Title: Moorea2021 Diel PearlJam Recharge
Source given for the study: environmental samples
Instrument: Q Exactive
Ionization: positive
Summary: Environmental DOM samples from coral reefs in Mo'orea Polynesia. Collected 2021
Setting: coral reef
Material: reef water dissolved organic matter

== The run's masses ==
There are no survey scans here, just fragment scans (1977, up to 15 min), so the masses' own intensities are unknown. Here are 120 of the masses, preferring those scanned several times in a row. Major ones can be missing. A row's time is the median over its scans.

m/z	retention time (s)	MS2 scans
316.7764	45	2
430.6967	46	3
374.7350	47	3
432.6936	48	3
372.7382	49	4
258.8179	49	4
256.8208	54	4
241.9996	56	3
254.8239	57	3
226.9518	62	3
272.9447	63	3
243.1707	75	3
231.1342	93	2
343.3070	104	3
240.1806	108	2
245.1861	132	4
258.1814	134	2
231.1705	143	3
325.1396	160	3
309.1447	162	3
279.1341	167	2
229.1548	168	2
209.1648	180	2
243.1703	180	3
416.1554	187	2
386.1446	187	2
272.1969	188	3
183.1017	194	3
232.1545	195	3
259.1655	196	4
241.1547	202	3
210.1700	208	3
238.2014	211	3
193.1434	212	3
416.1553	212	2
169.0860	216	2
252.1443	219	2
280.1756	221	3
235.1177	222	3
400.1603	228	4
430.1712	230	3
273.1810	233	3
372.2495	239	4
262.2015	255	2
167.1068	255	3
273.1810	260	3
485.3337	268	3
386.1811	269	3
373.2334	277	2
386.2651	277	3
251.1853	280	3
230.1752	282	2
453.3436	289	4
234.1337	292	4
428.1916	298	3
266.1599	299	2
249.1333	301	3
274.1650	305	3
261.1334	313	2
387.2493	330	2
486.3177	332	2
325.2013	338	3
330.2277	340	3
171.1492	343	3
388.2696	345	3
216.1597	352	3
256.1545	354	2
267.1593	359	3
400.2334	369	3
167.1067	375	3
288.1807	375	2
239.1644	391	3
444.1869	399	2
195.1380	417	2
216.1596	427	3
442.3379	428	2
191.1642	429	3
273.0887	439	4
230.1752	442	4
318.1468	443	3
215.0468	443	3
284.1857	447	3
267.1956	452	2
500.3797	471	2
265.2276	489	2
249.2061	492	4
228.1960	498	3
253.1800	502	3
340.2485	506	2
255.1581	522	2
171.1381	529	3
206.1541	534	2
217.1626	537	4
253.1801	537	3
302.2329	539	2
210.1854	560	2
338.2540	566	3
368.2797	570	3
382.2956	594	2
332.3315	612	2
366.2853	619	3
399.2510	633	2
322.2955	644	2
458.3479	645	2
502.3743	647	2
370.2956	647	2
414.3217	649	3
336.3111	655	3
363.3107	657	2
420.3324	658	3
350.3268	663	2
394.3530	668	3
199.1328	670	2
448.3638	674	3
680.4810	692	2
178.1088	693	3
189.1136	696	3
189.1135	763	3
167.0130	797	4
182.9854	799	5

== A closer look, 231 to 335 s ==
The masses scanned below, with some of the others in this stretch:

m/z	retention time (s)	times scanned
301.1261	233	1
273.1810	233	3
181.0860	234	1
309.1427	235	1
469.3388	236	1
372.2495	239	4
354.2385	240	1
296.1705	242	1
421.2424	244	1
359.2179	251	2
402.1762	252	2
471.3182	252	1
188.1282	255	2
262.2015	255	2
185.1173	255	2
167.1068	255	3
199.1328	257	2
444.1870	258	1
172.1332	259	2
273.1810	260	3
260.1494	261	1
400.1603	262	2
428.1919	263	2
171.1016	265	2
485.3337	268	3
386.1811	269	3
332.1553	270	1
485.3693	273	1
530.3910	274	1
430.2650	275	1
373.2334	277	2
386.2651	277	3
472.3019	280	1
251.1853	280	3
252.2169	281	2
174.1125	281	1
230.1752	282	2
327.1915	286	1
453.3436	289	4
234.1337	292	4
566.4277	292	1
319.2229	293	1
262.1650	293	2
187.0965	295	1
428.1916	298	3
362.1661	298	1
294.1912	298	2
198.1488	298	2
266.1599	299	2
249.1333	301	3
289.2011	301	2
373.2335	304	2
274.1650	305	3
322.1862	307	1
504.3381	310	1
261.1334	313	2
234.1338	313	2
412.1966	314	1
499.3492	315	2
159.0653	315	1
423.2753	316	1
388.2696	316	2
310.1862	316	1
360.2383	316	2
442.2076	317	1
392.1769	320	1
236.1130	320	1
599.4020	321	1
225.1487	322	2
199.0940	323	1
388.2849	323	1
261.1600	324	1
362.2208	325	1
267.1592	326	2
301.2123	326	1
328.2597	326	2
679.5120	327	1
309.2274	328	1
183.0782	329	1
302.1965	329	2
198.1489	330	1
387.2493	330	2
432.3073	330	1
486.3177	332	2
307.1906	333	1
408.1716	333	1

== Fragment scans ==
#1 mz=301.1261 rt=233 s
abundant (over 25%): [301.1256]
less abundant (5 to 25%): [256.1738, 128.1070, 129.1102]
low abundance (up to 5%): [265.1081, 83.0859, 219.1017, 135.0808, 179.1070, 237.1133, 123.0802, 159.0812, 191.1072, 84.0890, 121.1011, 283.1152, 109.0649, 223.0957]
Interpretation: Likely formula C12H22O7 ([M+Na]+, ion C12H22NaO7+). This ion alone may not settle the call.
Fragment ions: 83.0859 C6H11+; 109.0649 C7H9O+; 121.1011 C9H13+; 123.0802 C8H11O+; 135.0808 C9H11O+; 159.0812 C11H11O+; 179.1070 C11H15O2+; 283.1152 C12H20NaO6+; 301.1256 precursor

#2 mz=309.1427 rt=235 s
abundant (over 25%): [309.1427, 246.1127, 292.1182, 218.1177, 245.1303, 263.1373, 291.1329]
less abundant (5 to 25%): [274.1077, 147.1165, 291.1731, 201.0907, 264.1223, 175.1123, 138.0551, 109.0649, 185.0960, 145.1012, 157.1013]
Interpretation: Tentative composition C13H22N2NaO5+. This ion alone may not settle the call.

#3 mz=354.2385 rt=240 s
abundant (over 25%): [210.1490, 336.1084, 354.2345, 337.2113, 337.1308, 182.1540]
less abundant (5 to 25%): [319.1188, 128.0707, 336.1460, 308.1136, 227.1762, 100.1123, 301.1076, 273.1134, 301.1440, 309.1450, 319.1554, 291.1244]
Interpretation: Likely formula C18H31N3O4 ([M+H]+, ion C18H32N3O4+). This scan alone may not settle the call.
Fragment ions: 100.1123 C6H14N+; 128.0707 C6H10NO2+; 182.1540 C11H20NO+; 210.1490 C12H20NO2+; 227.1762 C12H23N2O2+; 337.2113 C18H29N2O4+

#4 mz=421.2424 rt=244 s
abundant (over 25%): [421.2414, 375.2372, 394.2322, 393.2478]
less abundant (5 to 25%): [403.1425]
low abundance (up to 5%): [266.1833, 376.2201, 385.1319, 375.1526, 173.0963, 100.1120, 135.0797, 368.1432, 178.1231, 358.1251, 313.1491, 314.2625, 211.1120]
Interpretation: Likely formula C19H34N4O5 ([M+Na]+, ion C19H34N4NaO5+). This ion alone may not settle the call.
Fragment ions: 266.1833 C12H25N3NaO2+; 375.2372 C18H32N4NaO3+; 376.2201 C18H31N3NaO4+; 393.2478 C18H34N4NaO4+; 394.2322 C18H33N3NaO5+; 421.2414 precursor

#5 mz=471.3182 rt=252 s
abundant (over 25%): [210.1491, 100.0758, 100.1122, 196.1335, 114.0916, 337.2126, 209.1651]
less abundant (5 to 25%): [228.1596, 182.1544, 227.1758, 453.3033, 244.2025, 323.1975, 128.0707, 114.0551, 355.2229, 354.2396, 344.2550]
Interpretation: Likely formula C23H42N4O6 ([M+H]+, ion C23H43N4O6+).
Fragment ions: 100.0758 C5H10NO+; 100.1122 C6H14N+; 114.0551 C5H8NO2+; 114.0916 C6H12NO+; 128.0707 C6H10NO2+; 182.1544 C11H20NO+; 196.1335 C11H18NO2+; 209.1651 C12H21N2O+; 210.1491 C12H20NO2+; 227.1758 C12H23N2O2+; 228.1596 C12H22NO3+; 244.2025 C12H26N3O2+; 323.1975 C17H27N2O4+; 337.2126 C18H29N2O4+; 344.2550 C17H34N3O4+; 354.2396 C18H32N3O4+; 355.2229 C18H31N2O5+

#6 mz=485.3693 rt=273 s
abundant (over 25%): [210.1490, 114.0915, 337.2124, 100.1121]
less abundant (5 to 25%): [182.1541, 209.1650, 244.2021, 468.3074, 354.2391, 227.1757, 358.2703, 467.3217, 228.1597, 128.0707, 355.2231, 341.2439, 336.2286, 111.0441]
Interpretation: Likely formula C25H48N4O5 ([M+H]+, ion C25H49N4O5+). Class: Carboxylic acids and derivatives. This scan alone may not settle the call.
Fragment ions: 100.1121 C6H14N+; 111.0441 C6H7O2+; 114.0915 C6H12NO+; 128.0707 C6H10NO2+; 182.1541 C11H20NO+; 209.1650 C12H21N2O+; 210.1490 C12H20NO2+; 227.1757 C12H23N2O2+; 228.1597 C12H22NO3+; 244.2021 C12H26N3O2+; 341.2439 C18H33N2O4+; 354.2391 C18H32N3O4+; 355.2231 C18H31N2O5+; 358.2703 C18H36N3O4+

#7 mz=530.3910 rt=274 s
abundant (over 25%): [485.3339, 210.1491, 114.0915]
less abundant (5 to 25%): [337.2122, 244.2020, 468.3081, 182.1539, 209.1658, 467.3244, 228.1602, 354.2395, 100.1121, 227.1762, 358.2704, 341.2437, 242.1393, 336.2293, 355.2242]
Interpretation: Precursor loses C2H7N to 485.3339. By mass alone: 114.0915 C6H12NO+, 100.1121 C6H14N+.

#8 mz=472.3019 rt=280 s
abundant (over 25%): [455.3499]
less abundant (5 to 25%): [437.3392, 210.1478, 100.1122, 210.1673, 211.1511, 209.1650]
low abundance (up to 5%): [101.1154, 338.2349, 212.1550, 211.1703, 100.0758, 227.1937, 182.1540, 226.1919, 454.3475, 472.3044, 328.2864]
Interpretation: Tentative composition C23H42N3O7+. This scan alone may not settle the call. Much of the strong signal is not assigned to this ion.

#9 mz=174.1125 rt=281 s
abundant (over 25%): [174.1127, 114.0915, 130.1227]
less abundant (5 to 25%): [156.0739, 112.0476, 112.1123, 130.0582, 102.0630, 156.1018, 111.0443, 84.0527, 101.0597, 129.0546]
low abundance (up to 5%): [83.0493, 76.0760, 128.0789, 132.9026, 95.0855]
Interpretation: Composition C8H16NO3+; not identified further. This scan alone may not settle the call.
Fragment ions: 76.0760 C3H10NO+; 83.0493 C5H7O+; 95.0855 C7H11+; 101.0597 C5H9O2+; 111.0443 C6H7O2+; 112.1123 C7H14N+; 114.0915 C6H12NO+; 129.0546 C6H9O3+; 130.1227 C7H16NO+; 156.1018 C8H14NO2+; 174.1127 precursor

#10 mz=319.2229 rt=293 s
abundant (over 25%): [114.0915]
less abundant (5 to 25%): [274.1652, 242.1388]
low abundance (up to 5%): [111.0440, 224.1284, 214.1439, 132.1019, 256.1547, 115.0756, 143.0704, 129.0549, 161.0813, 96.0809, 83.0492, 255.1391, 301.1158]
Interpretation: Tentative composition C15H31N2O5+.
Fragment ions: 114.0915 C6H12NO+; 242.1388 C12H20NO4+; 274.1652 C13H24NO5+

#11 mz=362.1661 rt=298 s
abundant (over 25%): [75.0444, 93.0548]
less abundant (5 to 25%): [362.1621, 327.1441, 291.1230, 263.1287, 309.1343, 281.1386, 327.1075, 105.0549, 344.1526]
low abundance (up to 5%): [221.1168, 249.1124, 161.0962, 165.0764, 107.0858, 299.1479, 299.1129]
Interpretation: Likely formula C12H24O11 ([M+NH4]+, ion C12H28NO11+).
Fragment ions: 75.0444 C3H7O2+; 93.0548 C3H9O3+; 105.0549 C4H9O3+; 107.0858 C8H11+; 161.0962 C11H13O+; 165.0764 C6H13O5+; 362.1621 precursor

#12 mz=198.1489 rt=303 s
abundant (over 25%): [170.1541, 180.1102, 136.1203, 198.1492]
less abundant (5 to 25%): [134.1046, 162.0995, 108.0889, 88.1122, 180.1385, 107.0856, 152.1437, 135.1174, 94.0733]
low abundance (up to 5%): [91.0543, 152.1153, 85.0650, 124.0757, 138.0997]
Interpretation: Composition C11H20NO2+; not identified further.

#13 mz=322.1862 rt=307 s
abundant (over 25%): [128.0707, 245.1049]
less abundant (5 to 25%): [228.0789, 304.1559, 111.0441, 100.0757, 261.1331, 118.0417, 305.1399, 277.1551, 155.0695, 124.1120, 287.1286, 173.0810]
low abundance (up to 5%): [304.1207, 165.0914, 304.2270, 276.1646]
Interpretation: Composition C14H28NO7+; not identified further. This scan alone may not settle the call.
Fragment ions: 111.0441 C6H7O2+; 118.0417 C8H6O+•; 155.0695 C8H11O3+; 165.0914 C10H13O2+; 173.0810 C8H13O4+; 261.1331 C12H21O6+

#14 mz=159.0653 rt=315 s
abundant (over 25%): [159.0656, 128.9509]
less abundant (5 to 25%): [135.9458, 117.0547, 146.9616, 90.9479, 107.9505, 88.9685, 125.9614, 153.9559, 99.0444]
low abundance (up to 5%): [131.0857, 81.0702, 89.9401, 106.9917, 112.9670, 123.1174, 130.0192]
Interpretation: Likely inorganic or metal-containing ion.

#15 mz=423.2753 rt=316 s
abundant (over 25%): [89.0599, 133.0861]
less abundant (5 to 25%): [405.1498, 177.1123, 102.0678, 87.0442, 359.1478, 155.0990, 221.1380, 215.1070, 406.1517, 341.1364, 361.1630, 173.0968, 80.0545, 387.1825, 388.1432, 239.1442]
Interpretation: Formula candidates: C24H39O6+, score 0.40. By mass alone: 133.0861 C6H13O3+, 89.0599 C4H9O2+, 87.0442 C4H7O2+.

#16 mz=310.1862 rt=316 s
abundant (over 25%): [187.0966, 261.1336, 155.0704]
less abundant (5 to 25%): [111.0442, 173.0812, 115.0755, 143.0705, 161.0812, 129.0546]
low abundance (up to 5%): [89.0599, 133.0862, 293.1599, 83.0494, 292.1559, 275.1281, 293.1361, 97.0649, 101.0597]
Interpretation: Likely formula C13H24O7 ([M+NH4]+, ion C13H28NO7+). Much of the strong signal is not assigned to this ion.

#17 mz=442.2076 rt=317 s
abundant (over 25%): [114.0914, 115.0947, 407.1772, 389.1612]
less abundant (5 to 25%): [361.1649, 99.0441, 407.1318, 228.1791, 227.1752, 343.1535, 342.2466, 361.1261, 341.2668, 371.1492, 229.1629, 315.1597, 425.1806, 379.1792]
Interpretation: Composition C21H32NO9+; not identified further. This scan alone may not settle the call.
Fragment ions: 99.0441 C5H7O2+; 315.1597 C19H23O4+; 343.1535 C20H23O5+; 361.1649 C20H25O6+; 371.1492 C21H23O6+; 389.1612 C21H25O7+; 425.1806 C21H29O9+

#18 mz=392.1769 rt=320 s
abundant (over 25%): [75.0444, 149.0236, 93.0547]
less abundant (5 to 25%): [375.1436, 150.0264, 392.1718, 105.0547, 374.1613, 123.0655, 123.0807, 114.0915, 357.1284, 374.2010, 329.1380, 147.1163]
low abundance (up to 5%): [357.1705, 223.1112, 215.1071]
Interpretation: Tentative composition C13H30NO12+.
Ranked candidates for C13H26O12 [M+NH4]+: COCOCOCOCOCOCOCOCOCOCOC(C)=O (0.22); other (0.78)
Fragment ions: 75.0444 C3H7O2+; 93.0547 C3H9O3+; 105.0547 C4H9O3+; 123.0655 C4H11O4+; 123.0807 C8H11O+; 147.1163 C11H15+; 149.0236 C8H5O3+

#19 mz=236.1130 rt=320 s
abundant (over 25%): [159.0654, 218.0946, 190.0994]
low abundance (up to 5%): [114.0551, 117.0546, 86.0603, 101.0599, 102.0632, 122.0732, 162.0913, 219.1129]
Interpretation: Likely triacetin, CC(=O)OCC(COC(C)=O)OC(C)=O (C9H14O6, [M+NH4]+).
Ranked candidates for C9H14O6 [M+NH4]+: triacetin, CC(=O)OCC(COC(C)=O)OC(C)=O (0.71); 1,1-diacetyloxypropan-2-yl acetate, CC(=O)OC(C)C(OC(C)=O)OC(C)=O (0.10); other (0.19)
Fragment ions: 159.0654 C7H11O4+

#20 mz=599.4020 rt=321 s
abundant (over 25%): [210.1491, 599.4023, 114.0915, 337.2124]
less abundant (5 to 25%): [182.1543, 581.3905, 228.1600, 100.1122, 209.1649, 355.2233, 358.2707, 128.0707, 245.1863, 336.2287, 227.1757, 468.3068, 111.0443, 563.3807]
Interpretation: [M+H]+ of C30H54N4O8; a weak lead is O=C(O)CCCCCNC(=O)CCCCCNC(=O)CCCCCNC(=O)CCCCCNC(=O)CCCCC(=O)O or something close to it.
Ranked candidates for C30H54N4O8 [M+H]+: O=C(O)CCCCCNC(=O)CCCCCNC(=O)CCCCCNC(=O)CCCCCNC(=O)CCCCC(=O)O (0.13); other (0.87)
Fragment ions: 100.1122 C6H14N+; 111.0443 C6H7O2+; 114.0915 C6H12NO+; 128.0707 C6H10NO2+; 182.1543 C11H20NO+; 209.1649 C12H21N2O+; 210.1491 C12H20NO2+; 227.1757 C12H23N2O2+; 228.1600 C12H22NO3+; 245.1863 C12H25N2O3+; 336.2287 C18H30N3O3+; 337.2124 C18H29N2O4+; 355.2233 C18H31N2O5+; 358.2707 C18H36N3O4+; 468.3068 C24H42N3O6+; 563.3807 C30H51N4O6+; 581.3905 C30H53N4O7+; 599.4023 precursor

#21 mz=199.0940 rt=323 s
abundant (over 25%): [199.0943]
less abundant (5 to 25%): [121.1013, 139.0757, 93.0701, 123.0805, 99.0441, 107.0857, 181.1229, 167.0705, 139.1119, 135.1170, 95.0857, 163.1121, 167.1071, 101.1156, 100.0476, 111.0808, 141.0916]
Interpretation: Tentative composition C8H16NaO4+.
Fragment ions: 93.0701 C7H9+; 95.0857 C7H11+; 99.0441 C5H7O2+; 107.0857 C8H11+; 111.0808 C7H11O+; 123.0805 C8H11O+; 139.0757 C8H11O2+; 141.0916 C8H13O2+; 199.0943 precursor

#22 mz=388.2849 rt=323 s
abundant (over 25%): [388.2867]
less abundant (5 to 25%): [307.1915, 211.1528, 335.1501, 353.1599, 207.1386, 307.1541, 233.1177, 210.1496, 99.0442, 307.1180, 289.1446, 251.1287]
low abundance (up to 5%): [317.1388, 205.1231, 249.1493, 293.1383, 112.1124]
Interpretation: By mass alone: 112.1124 C7H14N+, 99.0442 C5H7O2+.

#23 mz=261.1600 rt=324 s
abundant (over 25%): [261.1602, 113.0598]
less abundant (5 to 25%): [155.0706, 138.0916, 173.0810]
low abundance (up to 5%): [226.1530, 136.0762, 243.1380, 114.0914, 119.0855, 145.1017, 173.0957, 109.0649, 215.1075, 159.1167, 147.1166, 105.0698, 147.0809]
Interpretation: Tentative composition C15H21N2O2+. The call may need more than this one scan.
Ranked candidates for C15H21N2O2 [M]+: COC(=O)C(Cc1c[nH]c2ccccc12)[N+](C)(C)C (0.38); other (0.62)
Fragment ions: 105.0698 C8H9+; 109.0649 C7H9O+; 113.0598 C6H9O2+; 114.0914 C6H12NO+; 119.0855 C9H11+; 136.0762 C8H10NO+; 138.0916 C8H12NO+; 145.1017 C11H13+; 147.0809 C10H11O+; 147.1166 C11H15+; 159.1167 C12H15+; 173.0957 C12H13O+; 215.1075 C14H15O2+; 261.1602 precursor

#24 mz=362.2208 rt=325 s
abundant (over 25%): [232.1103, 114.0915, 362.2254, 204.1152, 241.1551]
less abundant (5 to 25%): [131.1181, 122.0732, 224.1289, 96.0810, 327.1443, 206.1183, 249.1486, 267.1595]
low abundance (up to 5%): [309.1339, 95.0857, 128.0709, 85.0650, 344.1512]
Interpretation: By mass alone: 131.1181 C6H15N2O+, 114.0915 C6H12NO+, 96.0810 C6H10N+.

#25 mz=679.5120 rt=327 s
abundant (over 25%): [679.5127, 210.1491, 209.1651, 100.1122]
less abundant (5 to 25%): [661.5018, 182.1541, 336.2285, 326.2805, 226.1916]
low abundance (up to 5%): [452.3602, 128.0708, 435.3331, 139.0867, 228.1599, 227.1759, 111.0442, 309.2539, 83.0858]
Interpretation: [M+H]+ of C36H66N6O6; a weak lead is O=C1CCCCC(=O)NCCCCCCNC(=O)CCCCC(=O)NCCCCCCNC(=O)CCCCC(=O)NCCCCCCN1 or something close to it. Class: Lactams.
Ranked candidates for C36H66N6O6 [M+H]+: O=C1CCCCC(=O)NCCCCCCNC(=O)CCCCC(=O)NCCCCCCNC(=O)CCCCC(=O)NCCCCCCN1 (0.35); other (0.65)
Fragment ions: 83.0858 C6H11+; 100.1122 C6H14N+; 111.0442 C6H7O2+; 128.0708 C6H10NO2+; 139.0867 C7H11N2O+; 182.1541 C11H20NO+; 209.1651 C12H21N2O+; 210.1491 C12H20NO2+; 226.1916 C12H24N3O+; 227.1759 C12H23N2O2+; 228.1599 C12H22NO3+; 309.2539 C18H33N2O2+; 326.2805 C18H36N3O2+; 336.2285 C18H30N3O3+; 435.3331 C24H43N4O3+; 452.3602 C24H46N5O3+; 661.5018 C36H65N6O5+; 679.5127 precursor

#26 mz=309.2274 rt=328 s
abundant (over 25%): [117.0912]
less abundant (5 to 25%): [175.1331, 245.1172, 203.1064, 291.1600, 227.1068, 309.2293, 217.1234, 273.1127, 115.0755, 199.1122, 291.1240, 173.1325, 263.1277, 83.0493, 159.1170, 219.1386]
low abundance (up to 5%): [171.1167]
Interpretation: Likely formula C15H32O6 ([M+H]+, ion C15H33O6+).
Ranked candidates for C15H32O6 [M+H]+: PPG (5), CC(O)COC(C)COC(C)COC(C)COC(C)CO (0.31); CC(O)COC(C)COCC(C)OCC(C)OCC(C)O (0.11); CCCOCC(O)COC(C)COC(C)COC(C)CO (0.04); other (0.54)
Fragment ions: 83.0493 C5H7O+; 115.0755 C6H11O2+; 117.0912 C6H13O2+; 159.1170 C12H15+; 175.1331 C9H19O3+; 309.2293 precursor

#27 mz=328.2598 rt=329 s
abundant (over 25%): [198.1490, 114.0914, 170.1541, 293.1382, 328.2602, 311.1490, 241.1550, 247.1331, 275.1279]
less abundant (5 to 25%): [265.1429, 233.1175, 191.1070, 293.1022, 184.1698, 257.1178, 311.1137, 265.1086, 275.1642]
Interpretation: Likely formula C17H33N3O3 ([M+H]+, ion C17H34N3O3+).
Fragment ions: 114.0914 C6H12NO+; 170.1541 C10H20NO+; 184.1698 C11H22NO+; 198.1490 C11H20NO2+; 241.1550 C12H21N2O3+; 328.2602 precursor

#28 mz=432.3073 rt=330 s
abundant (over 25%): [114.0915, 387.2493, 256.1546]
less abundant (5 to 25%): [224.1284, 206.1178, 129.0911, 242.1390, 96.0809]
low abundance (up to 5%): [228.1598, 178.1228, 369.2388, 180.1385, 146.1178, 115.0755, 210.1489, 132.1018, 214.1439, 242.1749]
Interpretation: Likely formula C21H38N2O6 ([M+NH4]+, ion C21H42N3O6+).
Fragment ions: 96.0809 C6H10N+; 114.0915 C6H12NO+; 129.0911 C7H13O2+; 206.1178 C12H16NO2+; 224.1284 C12H18NO3+; 242.1390 C12H20NO4+; 256.1546 C13H22NO4+; 387.2493 C19H35N2O6+

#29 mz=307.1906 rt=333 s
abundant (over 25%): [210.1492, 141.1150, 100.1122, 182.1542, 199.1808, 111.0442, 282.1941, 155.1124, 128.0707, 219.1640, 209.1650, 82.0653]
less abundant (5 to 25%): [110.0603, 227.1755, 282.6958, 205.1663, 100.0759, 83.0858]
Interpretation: Composition C18H27O4+; not identified further. This scan alone may not settle the call. Much of the strong signal is not assigned to this ion.

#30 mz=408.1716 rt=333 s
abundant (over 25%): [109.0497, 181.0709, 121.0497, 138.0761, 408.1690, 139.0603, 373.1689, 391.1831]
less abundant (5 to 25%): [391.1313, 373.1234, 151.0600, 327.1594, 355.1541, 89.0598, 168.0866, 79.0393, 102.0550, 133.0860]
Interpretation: By mass alone: 133.0860 C6H13O3+, 121.0497 C4H9O4+, 109.0497 C3H9O4+, 102.0550 C4H8NO2+, 89.0598 C4H9O2+, 79.0393 C2H7O3+.

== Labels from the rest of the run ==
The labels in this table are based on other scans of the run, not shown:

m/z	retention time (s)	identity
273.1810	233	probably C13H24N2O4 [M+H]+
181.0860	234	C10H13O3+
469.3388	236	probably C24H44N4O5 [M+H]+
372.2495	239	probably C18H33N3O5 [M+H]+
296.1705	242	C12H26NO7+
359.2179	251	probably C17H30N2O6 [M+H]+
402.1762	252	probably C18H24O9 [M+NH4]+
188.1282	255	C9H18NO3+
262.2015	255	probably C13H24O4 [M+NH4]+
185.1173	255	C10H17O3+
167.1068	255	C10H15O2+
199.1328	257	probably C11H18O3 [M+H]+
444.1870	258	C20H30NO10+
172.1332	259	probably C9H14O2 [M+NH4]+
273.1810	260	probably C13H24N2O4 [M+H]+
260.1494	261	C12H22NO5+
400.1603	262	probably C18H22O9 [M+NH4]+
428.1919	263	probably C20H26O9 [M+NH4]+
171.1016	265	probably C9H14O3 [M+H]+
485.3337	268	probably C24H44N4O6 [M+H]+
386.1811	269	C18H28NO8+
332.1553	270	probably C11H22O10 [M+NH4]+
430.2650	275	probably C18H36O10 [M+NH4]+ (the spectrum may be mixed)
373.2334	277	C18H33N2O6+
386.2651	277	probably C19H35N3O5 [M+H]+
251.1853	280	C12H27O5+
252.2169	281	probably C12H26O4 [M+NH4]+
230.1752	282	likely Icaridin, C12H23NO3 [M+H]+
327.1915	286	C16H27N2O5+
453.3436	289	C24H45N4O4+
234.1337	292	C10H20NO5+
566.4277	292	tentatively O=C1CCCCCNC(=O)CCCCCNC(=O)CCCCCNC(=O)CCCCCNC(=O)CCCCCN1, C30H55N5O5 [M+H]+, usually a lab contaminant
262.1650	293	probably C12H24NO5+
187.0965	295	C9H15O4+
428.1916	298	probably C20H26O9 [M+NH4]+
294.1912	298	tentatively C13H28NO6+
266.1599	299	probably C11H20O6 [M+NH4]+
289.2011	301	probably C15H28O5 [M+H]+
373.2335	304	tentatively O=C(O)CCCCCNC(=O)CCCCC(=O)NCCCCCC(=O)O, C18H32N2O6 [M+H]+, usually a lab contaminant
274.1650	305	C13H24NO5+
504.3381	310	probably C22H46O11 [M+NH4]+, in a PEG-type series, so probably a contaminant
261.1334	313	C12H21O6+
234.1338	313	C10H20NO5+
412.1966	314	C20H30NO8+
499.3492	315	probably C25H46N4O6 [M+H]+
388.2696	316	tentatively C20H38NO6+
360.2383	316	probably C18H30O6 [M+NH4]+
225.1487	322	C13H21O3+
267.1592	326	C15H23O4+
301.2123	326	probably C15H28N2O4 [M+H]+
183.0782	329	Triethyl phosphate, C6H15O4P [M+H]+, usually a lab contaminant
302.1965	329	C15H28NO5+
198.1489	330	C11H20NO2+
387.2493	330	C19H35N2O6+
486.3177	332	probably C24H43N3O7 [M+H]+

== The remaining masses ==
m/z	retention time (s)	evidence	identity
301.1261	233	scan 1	probably C12H22O7 [M+Na]+
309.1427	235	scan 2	tentatively C13H22N2NaO5+
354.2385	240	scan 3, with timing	probably [M+H-H2O]+ of the molecule that gives 372.2495 (C18H33N3O5)
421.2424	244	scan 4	probably C19H34N4O5 [M+Na]+
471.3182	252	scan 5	probably C23H42N4O6 [M+H]+
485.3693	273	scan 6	probably C25H48N4O5 [M+H]+
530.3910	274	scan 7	unlabelled
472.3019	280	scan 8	tentatively C23H42N3O7+ (the spectrum may be mixed)
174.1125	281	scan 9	probably C8H16NO3+
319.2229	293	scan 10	tentatively C15H31N2O5+
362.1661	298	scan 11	probably C12H24O11 [M+NH4]+
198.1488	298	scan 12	probably C11H20NO2+
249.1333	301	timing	probably [M+H]+ of the molecule that gives 266.1599 (C11H20O6)
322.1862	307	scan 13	probably C14H28NO7+
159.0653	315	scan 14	probably an inorganic or metal-containing ion
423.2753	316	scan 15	unlabelled
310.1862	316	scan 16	probably C13H24O7 [M+NH4]+ (the spectrum may be mixed)
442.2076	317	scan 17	probably C21H32NO9+
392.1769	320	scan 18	tentatively C13H30NO12+
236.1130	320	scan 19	likely triacetin, C9H14O6 [M+NH4]+
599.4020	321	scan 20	tentatively O=C(O)CCCCCNC(=O)CCCCCNC(=O)CCCCCNC(=O)CCCCCNC(=O)CCCCC(=O)O or an isomer, C30H54N4O8 [M+H]+, usually a lab contaminant
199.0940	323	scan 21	tentatively C8H16NaO4+
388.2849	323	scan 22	unlabelled
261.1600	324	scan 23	tentatively C15H21N2O2+
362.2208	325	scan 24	unlabelled
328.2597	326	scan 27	probably C17H33N3O3 [M+H]+
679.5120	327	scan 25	tentatively O=C1CCCCC(=O)NCCCCCCNC(=O)CCCCC(=O)NCCCCCCNC(=O)CCCCC(=O)NCCCCCCN1 or an isomer, C36H66N6O6 [M+H]+, usually a lab contaminant
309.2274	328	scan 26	probably C15H32O6 [M+H]+
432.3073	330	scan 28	probably C21H38N2O6 [M+NH4]+
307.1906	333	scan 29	probably C18H27O4+ (the spectrum may be mixed)
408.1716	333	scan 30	unlabelled

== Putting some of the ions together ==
- At 239 s, 2 masses probably come from one molecule, C18H33N3O5: 372.2495 [M+H]+ and 354.2385 [M+H-H2O]+.
- At 299 s, 2 masses probably come from one molecule, C11H20O6: 266.1599 [M+NH4]+ and 249.1333 [M+H]+.